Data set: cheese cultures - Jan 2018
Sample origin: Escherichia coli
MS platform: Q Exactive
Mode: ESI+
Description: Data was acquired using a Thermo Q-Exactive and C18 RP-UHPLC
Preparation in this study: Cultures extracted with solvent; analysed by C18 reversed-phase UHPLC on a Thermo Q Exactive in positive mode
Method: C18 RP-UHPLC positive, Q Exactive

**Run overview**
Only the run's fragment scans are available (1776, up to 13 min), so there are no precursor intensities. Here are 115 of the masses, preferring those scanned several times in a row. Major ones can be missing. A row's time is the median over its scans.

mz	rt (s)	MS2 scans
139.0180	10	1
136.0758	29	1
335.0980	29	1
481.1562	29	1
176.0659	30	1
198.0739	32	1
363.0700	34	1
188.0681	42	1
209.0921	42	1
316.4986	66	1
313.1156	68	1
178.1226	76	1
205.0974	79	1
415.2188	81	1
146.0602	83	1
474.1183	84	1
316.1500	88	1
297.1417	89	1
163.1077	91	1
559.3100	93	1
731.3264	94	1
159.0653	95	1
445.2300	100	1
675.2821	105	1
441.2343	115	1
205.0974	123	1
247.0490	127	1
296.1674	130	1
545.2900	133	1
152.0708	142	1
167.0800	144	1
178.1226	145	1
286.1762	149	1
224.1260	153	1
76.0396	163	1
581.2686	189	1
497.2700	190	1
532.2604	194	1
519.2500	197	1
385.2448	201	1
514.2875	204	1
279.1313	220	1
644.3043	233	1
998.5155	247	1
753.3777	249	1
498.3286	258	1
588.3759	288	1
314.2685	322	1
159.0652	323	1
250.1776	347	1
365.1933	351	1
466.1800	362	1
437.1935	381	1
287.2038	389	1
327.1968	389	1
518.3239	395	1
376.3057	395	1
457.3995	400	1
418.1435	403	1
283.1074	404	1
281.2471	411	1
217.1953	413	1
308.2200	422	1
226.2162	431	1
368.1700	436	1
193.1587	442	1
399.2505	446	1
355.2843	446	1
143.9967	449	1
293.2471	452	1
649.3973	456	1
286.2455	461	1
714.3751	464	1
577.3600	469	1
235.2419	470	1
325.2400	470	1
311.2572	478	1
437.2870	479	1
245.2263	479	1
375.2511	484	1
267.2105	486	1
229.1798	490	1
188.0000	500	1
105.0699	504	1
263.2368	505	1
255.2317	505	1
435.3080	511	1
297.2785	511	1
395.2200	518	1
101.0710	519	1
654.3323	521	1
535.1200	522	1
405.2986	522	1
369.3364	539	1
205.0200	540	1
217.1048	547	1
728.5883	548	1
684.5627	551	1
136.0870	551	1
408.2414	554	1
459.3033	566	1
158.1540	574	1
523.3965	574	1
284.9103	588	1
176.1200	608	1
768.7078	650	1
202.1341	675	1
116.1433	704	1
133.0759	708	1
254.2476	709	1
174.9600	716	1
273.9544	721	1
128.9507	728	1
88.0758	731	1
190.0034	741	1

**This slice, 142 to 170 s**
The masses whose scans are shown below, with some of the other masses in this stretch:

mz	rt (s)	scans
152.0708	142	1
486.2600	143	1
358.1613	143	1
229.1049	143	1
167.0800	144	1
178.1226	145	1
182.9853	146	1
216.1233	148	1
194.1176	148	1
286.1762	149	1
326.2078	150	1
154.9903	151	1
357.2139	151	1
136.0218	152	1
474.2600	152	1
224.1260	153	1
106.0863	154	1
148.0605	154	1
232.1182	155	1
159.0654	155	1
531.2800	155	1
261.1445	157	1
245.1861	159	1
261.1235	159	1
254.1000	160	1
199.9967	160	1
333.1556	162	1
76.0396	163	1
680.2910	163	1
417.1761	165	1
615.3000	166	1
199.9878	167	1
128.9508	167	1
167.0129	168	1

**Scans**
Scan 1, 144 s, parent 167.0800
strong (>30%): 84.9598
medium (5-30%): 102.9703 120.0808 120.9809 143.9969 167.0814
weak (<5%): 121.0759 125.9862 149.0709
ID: Reads as inorganic or metal-containing ion. Estimated probability 0.80.

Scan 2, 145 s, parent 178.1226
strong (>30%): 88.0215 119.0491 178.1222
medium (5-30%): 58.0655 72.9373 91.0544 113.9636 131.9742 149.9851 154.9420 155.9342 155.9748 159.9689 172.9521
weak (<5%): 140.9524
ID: Ion formula C11H16NO+; adduct and structure open.

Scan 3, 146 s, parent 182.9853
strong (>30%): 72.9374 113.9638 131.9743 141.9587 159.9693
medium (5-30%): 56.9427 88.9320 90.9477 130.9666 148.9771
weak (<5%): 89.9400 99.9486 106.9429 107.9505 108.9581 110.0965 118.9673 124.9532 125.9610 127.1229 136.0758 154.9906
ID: Reads as inorganic or metal-containing ion. Estimated probability 0.80.

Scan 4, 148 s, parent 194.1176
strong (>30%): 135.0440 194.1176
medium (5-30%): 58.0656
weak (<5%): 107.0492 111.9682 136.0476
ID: Likely formula C11H16NO2 ([M]+, ion C11H16NO2+). Estimated probability 0.88.
Structure candidates for C11H16NO2 [M]+, most likely first: (4-carboxyphenyl)methyl-trimethylazanium, C[N+](C)(C)Cc1ccc(C(=O)O)cc1: 0.57 | (3-carboxyphenyl)methyl-trimethylazanium, C[N+](C)(C)Cc1cccc(C(=O)O)c1: 0.06 | other: 0.37
Annotated peaks: 194.1176: C11H16NO2+ precursor | 135.0440: C8H7O2+ | 107.0492: C7H7O+ | 58.0656: C3H8N+

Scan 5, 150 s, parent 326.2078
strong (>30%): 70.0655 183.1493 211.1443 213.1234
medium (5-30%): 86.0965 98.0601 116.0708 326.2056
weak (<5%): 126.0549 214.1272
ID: Tentatively Ile-Pro-Pro, CCC(C)C(N)C(=O)N1CCCC1C(=O)N1CCCC1C(=O)O or a related isomer (C16H27N3O4, [M+H]+). Estimated probability 0.57. Likely class: Polypeptides.
Annotated peaks: 326.2056: C16H28N3O4+ precursor | 213.1234: C10H17N2O3+ | 211.1443: C11H19N2O2+ | 183.1493: C10H19N2O+ | 116.0708: C5H10NO2+ | 98.0601: C5H8NO+ | 86.0965: C5H12N+ | 70.0655: C4H8N+

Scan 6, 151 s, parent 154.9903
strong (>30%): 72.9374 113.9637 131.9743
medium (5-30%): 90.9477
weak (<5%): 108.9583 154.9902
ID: Reads as inorganic or metal-containing ion. Estimated probability 0.80.

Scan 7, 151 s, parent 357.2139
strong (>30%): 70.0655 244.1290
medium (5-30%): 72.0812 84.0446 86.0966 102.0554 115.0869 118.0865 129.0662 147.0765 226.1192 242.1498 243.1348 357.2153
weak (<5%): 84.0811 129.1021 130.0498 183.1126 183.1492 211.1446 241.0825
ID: Likely formula C16H28N4O5 ([M+H]+, ion C16H29N4O5+). Estimated probability 0.95.
Structure candidates for C16H28N4O5 [M+H]+, most likely first: Leu-Pro-Gln, CC(C)CC(N)C(=O)N1CCCC1C(=O)NC(CCC(N)=O)C(=O)O: 0.24 | Ile-Pro-Gln, CCC(C)C(N)C(=O)N1CCCC1C(=O)NC(CCC(N)=O)C(=O)O: 0.15 | other: 0.61
Annotated peaks: 357.2153: C16H29N4O5+ precursor | 244.1290: C10H18N3O4+ | 243.1348: C11H19N2O4+ | 242.1498: C11H20N3O3+ | 241.0825: C10H13N2O5+ | 226.1192: C10H16N3O3+ | 211.1446: C11H19N2O2+ | 183.1492: C10H19N2O+ | 147.0765: C5H11N2O3+ | 129.0662: C5H9N2O2+ | 118.0865: C5H12NO2+ | 115.0869: C5H11N2O+ | 102.0554: C4H8NO2+ | 86.0966: C5H12N+ | 84.0811: C5H10N+ | 84.0446: C4H6NO+ | 72.0812: C4H10N+ | 70.0655: C4H8N+

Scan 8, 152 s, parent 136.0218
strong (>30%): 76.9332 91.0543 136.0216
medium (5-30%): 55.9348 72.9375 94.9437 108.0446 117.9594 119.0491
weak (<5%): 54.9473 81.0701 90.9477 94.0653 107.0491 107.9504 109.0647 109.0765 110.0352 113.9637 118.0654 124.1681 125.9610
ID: Reads as inorganic or metal-containing ion. Estimated probability 0.80.

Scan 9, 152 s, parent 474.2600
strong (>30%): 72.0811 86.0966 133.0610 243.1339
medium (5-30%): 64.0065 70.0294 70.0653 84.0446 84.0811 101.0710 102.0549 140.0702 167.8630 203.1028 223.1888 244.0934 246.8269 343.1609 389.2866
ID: Fragments with one fitting formula: 102.0549 C4H8NO2+, 101.0710 C4H9N2O+, 86.0966 C5H12N+, 84.0811 C5H10N+, 84.0446 C4H6NO+, 72.0811 C4H10N+, 70.0653 C4H8N+, 70.0294 C3H4NO+. Often a marker: 86.0966 (leucine or isoleucine immonium), 84.0446 (glutamate or glutamine fragment); isomers are possible. Tentative formulas, best first: C25H36N3O6+, score 0.32.

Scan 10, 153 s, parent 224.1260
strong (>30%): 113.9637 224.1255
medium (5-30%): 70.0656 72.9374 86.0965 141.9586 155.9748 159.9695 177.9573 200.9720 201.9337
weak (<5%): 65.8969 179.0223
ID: Reads as inorganic or metal-containing ion. Estimated probability 0.80.

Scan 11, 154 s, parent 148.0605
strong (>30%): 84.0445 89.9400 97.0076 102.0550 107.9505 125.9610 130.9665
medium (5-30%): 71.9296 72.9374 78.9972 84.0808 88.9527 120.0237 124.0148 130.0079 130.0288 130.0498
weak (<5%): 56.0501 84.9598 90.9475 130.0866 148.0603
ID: [M+H]+ of C5H9NO4; probably glutamic acid, NC(CCC(=O)O)C(=O)O or a near isomer. Much of the strong signal is not assigned to this ion.

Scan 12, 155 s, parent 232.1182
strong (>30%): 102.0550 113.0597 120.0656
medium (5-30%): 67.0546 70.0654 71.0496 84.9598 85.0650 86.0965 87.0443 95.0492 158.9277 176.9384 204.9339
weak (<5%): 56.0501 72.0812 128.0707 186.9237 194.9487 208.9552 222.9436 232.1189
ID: Likely formula C10H17NO5 ([M+H]+, ion C10H18NO5+). Estimated probability 0.85.
Structure candidates for C10H17NO5 [M+H]+, most likely first: CC(=CC(=O)N(O)CCCC(=O)O)CCO (in silico): 0.18 | other: 0.82
Annotated peaks: 232.1189: C10H18NO5+ precursor | 120.0656: C4H10NO3+ | 113.0597: C6H9O2+ | 102.0550: C4H8NO2+ | 95.0492: C6H7O+ | 87.0443: C4H7O2+ | 86.0965: C5H12N+ | 85.0650: C5H9O+ | 71.0496: C4H7O+ | 70.0654: C4H8N+ | 67.0546: C5H7+

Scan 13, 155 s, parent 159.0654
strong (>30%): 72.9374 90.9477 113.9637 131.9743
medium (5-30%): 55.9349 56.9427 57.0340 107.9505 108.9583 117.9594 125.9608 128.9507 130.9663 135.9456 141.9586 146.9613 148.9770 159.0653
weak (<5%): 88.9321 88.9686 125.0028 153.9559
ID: Ion formula probably C7H11O4+. This spectrum alone may not be enough to confirm it. Much of the strong signal is not assigned to this ion.

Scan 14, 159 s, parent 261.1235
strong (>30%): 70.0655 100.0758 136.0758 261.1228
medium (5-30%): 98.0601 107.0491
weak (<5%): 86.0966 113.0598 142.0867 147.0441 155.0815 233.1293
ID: [M+H]+ of C14H16N2O3; probably cyclo(tyrosyl-prolyl), O=C1NC(Cc2ccc(O)cc2)C(=O)N2CCCC12 or a near isomer. Estimated probability 0.84. Likely class: Carboxylic acids and derivatives.
Annotated peaks: 261.1228: C14H17N2O3+ precursor | 155.0815: C7H11N2O2+ | 136.0758: C8H10NO+ | 107.0491: C7H7O+ | 100.0758: C5H10NO+ | 98.0601: C5H8NO+ | 86.0966: C5H12N+ | 70.0655: C4H8N+

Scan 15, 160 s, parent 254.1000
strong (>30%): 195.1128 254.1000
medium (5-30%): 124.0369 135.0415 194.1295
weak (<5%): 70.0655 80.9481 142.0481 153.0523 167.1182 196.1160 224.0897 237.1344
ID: Comes out with scan 12, and the two masses fit one molecule, C10H17NO5, as [M+H]+ there and [M+Na]+ here. So this ion is probably C10H17NNaO5+.

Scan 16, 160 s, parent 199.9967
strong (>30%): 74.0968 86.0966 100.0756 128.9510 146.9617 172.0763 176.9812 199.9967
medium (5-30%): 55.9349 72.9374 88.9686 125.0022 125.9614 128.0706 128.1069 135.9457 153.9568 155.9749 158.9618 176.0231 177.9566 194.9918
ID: Reads as inorganic or metal-containing ion. Estimated probability 0.80.

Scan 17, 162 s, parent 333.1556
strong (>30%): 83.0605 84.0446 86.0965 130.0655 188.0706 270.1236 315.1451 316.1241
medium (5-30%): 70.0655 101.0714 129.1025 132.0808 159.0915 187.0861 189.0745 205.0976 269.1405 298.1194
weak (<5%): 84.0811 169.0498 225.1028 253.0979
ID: Tentatively Glutaminyl-tryptophan, NC(=O)CCC(N)C(=O)NC(Cc1c[nH]c2ccccc12)C(=O)O or a related isomer (C16H20N4O4, [M+H]+). Estimated probability 0.65. Likely class: Carboxylic acids and derivatives.
Annotated peaks: 315.1451: C16H19N4O3+ | 298.1194: C16H16N3O3+ | 270.1236: C15H16N3O2+ | 269.1405: C15H17N4O+ | 253.0979: C15H13N2O2+ | 225.1028: C14H13N2O+ | 205.0976: C11H13N2O2+ | 188.0706: C11H10NO2+ | 187.0861: C11H11N2O+ | 169.0498: C8H9O4+ | 159.0915: C10H11N2+ | 132.0808: C9H10N+ | 130.0655: C9H8N+ | 129.1025: C6H13N2O+ | 101.0714: C4H9N2O+ | 86.0965: C5H12N+ | 84.0811: C5H10N+ | 84.0446: C4H6NO+ | 83.0605: C4H7N2+ | 70.0655: C4H8N+

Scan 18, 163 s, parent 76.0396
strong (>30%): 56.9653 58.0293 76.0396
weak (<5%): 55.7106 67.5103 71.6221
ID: Ion formula C2H6NO2+; adduct and structure open.

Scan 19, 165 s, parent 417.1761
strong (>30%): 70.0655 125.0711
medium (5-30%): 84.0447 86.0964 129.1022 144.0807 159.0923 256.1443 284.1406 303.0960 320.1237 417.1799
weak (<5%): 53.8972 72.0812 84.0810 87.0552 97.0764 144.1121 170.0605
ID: [M+H]+ of C20H24N4O6; probably O=C(O)CC(NC(=O)C(Cc1c[nH]c2ccccc12)NC(=O)C1CCCN1)C(=O)O or a near isomer. Estimated probability 0.71. Likely class: Peptidomimetics.
Annotated peaks: 417.1799: C20H25N4O6+ precursor | 320.1237: C15H18N3O5+ | 256.1443: C15H18N3O+ | 159.0923: C10H11N2+ | 144.0807: C10H10N+ | 129.1022: C6H13N2O+ | 125.0711: C6H9N2O+ | 87.0552: C3H7N2O+ | 86.0964: C5H12N+ | 84.0810: C5H10N+ | 84.0447: C4H6NO+ | 72.0812: C4H10N+ | 70.0655: C4H8N+

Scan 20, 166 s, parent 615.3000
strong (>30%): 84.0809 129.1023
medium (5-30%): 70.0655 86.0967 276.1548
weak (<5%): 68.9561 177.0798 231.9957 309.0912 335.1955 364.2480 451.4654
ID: Fragments with one fitting formula: 129.1023 C6H13N2O+, 86.0967 C5H12N+, 84.0809 C5H10N+, 70.0655 C4H8N+. Often a marker: 86.0967 (leucine or isoleucine immonium), 84.0809 (lysine or pipecolate immonium), 70.0655 (proline immonium); isomers are possible.

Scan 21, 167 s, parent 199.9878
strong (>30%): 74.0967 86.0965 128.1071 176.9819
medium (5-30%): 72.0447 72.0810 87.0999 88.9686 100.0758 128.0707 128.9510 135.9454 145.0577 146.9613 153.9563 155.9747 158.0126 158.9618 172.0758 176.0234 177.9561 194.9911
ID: Reads as inorganic or metal-containing ion. A better scan would help confirm this. Estimated probability 0.78.

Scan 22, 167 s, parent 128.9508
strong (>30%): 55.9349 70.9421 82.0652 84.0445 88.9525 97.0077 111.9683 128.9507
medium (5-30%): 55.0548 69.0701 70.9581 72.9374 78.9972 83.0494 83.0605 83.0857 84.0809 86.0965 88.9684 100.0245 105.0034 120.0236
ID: Reads as inorganic or metal-containing ion. Estimated probability 0.80.

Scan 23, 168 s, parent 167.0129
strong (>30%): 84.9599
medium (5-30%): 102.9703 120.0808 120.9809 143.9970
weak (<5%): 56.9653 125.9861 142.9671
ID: Likely calcium adduct ion: CaC5H7N2O2+. Estimated probability 0.86.

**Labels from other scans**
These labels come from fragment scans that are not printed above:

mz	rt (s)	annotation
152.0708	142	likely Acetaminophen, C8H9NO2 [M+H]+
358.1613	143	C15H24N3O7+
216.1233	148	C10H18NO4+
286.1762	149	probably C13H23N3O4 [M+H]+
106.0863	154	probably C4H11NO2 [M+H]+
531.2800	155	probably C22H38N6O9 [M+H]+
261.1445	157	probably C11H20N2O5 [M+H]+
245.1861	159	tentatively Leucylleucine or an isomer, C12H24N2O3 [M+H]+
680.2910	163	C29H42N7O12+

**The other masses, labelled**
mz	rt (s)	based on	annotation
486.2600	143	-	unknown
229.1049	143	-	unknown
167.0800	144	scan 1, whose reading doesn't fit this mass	unknown
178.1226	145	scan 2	probably C11H16NO+
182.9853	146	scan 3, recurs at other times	probably an inorganic or metal-containing ion (perhaps background, or a peak's tail)
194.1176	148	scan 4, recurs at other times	probably C11H16NO2 [M]+ (perhaps background, or a peak's tail)
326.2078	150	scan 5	tentatively Ile-Pro-Pro or an isomer, C16H27N3O4 [M+H]+
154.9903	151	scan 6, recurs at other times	probably an inorganic or metal-containing ion (perhaps background, or a peak's tail)
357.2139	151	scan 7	probably C16H28N4O5 [M+H]+
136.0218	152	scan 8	probably an inorganic or metal-containing ion
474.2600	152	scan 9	unknown
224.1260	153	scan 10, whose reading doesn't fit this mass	unknown
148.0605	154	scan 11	likely glutamic acid or an isomer, C5H9NO4 [M+H]+ (the spectrum may be mixed)
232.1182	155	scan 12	probably C10H17NO5 [M+H]+
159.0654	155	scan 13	tentatively C7H11O4+ (the spectrum may be mixed)
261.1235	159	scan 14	likely cyclo(tyrosyl-prolyl) or an isomer, C14H16N2O3 [M+H]+
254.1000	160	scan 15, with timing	probably [M+Na]+ of the molecule that gives 232.1182 (C10H17NO5)
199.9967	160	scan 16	probably an inorganic or metal-containing ion
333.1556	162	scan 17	tentatively Glutaminyl-tryptophan or an isomer, C16H20N4O4 [M+H]+
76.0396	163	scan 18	probably C2H6NO2+
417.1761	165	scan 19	likely O=C(O)CC(NC(=O)C(Cc1c[nH]c2ccccc12)NC(=O)C1CCCN1)C(=O)O or an isomer, C20H24N4O6 [M+H]+
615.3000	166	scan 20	unknown
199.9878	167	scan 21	probably an inorganic or metal-containing ion
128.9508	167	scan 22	probably an inorganic or metal-containing ion
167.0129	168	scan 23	probably a calcium adduct ion

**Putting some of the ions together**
- At 155 s, 2 masses probably come from one molecule, C10H17NO5: 232.1182 [M+H]+ and 254.1000 [M+Na]+.